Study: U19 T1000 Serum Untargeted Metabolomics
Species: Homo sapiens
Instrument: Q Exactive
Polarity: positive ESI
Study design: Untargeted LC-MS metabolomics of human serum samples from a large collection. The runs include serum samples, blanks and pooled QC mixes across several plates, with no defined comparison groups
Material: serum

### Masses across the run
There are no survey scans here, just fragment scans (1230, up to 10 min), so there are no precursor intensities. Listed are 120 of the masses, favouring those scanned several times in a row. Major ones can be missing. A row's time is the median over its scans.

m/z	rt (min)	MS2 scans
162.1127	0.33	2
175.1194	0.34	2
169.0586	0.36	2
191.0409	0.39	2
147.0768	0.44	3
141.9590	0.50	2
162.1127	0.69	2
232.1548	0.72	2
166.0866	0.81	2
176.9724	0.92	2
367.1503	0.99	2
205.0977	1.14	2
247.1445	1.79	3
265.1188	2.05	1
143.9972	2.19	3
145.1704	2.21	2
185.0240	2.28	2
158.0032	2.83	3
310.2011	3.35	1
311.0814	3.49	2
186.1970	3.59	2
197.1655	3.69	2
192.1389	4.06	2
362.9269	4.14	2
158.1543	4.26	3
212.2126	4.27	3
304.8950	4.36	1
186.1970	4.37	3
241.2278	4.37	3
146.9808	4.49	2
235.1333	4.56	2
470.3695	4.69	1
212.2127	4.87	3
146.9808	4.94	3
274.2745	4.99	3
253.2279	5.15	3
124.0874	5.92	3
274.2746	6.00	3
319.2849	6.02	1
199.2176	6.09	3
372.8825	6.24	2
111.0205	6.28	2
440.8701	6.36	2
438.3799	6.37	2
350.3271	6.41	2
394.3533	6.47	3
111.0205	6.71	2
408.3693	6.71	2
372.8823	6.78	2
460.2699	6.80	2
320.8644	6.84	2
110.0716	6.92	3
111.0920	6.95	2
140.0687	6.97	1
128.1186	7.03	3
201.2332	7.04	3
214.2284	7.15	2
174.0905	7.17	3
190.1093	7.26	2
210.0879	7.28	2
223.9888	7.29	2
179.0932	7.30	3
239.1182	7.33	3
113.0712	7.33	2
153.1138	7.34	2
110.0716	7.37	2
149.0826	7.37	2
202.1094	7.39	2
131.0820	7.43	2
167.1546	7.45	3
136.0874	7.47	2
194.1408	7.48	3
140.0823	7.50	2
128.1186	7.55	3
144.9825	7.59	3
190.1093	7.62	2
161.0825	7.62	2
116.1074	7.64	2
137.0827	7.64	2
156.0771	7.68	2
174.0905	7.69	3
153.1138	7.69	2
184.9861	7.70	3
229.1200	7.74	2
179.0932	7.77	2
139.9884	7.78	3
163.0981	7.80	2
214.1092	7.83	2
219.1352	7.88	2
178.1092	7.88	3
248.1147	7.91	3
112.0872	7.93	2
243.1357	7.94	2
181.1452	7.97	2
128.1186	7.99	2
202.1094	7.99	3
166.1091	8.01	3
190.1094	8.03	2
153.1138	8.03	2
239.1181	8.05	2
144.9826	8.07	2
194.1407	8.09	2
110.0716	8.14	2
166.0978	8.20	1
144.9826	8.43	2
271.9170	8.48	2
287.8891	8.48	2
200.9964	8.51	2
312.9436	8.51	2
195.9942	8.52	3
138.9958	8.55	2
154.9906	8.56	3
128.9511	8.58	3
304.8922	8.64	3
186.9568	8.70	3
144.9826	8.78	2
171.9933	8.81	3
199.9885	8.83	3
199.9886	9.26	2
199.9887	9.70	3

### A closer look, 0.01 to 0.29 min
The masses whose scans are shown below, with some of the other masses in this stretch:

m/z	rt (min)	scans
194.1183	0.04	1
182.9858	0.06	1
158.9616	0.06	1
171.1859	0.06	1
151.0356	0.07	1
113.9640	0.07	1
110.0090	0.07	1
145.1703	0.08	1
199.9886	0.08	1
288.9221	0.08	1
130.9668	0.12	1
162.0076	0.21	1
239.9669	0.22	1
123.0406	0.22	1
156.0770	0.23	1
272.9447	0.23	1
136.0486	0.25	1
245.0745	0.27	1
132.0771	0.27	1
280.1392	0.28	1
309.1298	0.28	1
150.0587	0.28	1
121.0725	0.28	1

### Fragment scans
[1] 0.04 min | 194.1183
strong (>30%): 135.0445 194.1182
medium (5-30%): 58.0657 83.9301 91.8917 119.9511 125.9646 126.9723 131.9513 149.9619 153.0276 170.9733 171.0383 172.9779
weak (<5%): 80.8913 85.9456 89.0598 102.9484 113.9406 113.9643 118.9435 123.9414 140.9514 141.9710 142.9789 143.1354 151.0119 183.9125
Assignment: Composition C11H16NO2+; not identified further. This scan alone may not settle the call.

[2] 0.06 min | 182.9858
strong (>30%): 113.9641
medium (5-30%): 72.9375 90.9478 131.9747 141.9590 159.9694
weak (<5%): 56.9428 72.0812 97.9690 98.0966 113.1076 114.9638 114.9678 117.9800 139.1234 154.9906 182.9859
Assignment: Reads as inorganic or metal-containing ion. Estimated probability 0.80.

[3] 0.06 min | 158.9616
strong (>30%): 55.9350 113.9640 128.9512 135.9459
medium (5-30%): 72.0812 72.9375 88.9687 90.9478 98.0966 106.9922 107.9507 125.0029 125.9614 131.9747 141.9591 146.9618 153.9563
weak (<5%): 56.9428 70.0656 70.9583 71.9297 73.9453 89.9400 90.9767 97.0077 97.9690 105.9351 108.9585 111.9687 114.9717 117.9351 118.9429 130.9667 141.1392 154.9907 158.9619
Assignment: Reads as salt cluster ion. Estimated probability 0.80.

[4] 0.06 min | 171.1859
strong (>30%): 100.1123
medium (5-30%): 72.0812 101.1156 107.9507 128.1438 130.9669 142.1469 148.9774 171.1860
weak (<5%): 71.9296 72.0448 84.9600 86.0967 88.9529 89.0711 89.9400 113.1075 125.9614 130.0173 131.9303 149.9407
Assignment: Likely formula C10H22N2 ([M+H]+, ion C10H23N2+). Estimated probability 0.87.
Peak assignments: 171.1860 precursor; 128.1438 C8H18N+; 100.1123 C6H14N+; 72.0812 C4H10N+
Possible structures for C10H22N2 [M+H]+ (probability): 0.17 N,N,N',N'-tetraethylethene-1,2-diamine, CCN(C=CN(CC)CC)CC; 0.83 not listed

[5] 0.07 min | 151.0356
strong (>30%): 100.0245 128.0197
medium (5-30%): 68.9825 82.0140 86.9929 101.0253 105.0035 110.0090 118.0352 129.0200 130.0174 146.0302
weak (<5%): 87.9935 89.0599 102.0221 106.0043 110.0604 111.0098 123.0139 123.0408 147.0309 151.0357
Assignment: Probably not a sample metabolite as such: magnesium adduct ion, MgC5H7N2O2+. Estimated probability 0.79.

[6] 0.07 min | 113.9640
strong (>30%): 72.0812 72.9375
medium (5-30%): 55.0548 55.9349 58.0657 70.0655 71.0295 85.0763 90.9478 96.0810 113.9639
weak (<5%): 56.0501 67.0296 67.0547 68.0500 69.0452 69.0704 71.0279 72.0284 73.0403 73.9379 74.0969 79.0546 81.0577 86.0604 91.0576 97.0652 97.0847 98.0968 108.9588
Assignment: Probably not a sample metabolite as such: iron adduct ion, FeC2H4NO+. This scan alone may not settle the call. Estimated probability 0.95.

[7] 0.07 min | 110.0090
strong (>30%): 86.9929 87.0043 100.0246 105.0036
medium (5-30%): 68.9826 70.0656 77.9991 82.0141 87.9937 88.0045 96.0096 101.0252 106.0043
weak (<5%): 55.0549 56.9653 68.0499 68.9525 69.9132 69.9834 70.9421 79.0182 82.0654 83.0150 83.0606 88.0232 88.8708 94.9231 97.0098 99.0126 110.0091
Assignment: Probably not a sample metabolite as such: magnesium adduct ion, MgC3H4NO2+. Estimated probability 0.96.

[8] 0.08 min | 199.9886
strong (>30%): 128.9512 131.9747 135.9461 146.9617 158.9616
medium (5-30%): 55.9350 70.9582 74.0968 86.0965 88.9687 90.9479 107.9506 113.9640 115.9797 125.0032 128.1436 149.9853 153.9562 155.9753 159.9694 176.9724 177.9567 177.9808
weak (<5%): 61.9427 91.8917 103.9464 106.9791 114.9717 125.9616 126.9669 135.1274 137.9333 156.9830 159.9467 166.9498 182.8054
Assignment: Reads as inorganic or metal-containing ion. Estimated probability 0.80.

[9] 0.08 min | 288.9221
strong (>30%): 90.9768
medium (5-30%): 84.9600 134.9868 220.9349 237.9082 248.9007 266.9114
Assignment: Reads as inorganic or metal-containing ion. Estimated probability 0.80.

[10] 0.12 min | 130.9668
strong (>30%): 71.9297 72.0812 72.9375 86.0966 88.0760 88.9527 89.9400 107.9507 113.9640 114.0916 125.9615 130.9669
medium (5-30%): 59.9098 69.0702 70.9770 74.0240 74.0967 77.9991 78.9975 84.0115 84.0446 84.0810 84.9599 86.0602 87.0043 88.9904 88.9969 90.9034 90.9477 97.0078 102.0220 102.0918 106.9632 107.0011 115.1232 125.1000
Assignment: Probably not a sample metabolite as such: iron adduct ion, FeC2H5NO2+. Estimated probability 0.97.

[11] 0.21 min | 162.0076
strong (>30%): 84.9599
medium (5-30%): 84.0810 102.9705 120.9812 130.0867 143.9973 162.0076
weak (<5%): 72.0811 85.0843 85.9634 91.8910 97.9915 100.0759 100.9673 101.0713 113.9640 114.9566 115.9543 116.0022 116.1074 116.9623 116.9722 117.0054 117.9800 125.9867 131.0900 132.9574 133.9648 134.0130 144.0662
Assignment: Reads as inorganic or metal-containing ion. Estimated probability 0.80.

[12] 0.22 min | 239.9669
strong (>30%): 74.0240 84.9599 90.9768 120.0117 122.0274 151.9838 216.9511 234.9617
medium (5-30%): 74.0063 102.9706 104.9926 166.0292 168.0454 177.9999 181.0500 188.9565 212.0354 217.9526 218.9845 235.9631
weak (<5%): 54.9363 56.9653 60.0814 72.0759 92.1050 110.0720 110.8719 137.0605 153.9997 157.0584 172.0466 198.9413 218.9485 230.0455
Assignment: Probably not a sample metabolite as such: calcium adduct ion, CaC10H4N2OS+. Estimated probability 0.65.

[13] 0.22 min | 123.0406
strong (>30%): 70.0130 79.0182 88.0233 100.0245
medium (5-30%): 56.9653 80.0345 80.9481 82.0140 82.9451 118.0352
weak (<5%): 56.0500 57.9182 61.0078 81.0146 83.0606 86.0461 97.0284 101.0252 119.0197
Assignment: Probably not a sample metabolite as such: magnesium adduct ion, MgC4H7N2O+. This scan alone may not settle the call. Estimated probability 0.85.

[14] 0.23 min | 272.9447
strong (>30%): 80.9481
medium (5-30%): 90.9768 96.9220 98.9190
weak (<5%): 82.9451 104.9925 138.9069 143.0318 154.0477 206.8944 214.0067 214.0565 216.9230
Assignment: Reads as inorganic or metal-containing ion. Estimated probability 0.80.

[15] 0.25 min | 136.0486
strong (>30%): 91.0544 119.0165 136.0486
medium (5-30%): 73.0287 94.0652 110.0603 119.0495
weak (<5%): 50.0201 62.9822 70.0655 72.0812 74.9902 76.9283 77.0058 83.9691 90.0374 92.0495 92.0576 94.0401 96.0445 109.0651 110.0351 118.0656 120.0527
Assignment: Tentative composition C4H7N3NaO+. This ion alone may not settle the call.

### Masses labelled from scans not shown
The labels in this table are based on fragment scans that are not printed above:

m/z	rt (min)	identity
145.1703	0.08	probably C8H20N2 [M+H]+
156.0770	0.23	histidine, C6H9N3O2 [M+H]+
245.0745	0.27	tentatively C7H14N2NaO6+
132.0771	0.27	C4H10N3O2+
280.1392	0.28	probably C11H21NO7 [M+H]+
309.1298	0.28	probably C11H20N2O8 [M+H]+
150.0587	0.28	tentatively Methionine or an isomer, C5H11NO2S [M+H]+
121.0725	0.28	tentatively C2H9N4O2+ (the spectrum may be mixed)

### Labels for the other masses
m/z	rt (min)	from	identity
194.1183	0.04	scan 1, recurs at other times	probably C11H16NO2+ (perhaps background, or a peak's tail)
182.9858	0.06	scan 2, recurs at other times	probably an inorganic or metal-containing ion (perhaps background, or a peak's tail)
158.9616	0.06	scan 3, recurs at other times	probably a salt cluster ion (perhaps background, or a peak's tail)
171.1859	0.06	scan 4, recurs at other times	probably C10H22N2 [M+H]+ (perhaps background, or a peak's tail)
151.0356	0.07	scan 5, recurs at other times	probably a magnesium adduct ion (perhaps background, or a peak's tail)
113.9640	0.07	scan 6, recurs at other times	probably an iron adduct ion (perhaps background, or a peak's tail)
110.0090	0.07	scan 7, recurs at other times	probably a magnesium adduct ion (perhaps background, or a peak's tail)
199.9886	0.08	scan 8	probably an inorganic or metal-containing ion
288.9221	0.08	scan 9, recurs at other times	probably an inorganic or metal-containing ion (perhaps background, or a peak's tail)
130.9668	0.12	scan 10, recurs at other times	probably an iron adduct ion (perhaps background, or a peak's tail)
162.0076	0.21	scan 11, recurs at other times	probably an inorganic or metal-containing ion (perhaps background, or a peak's tail)
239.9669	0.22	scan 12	probably a calcium adduct ion
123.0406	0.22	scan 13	probably a magnesium adduct ion
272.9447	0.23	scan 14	probably an inorganic or metal-containing ion
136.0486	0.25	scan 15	tentatively C4H7N3NaO+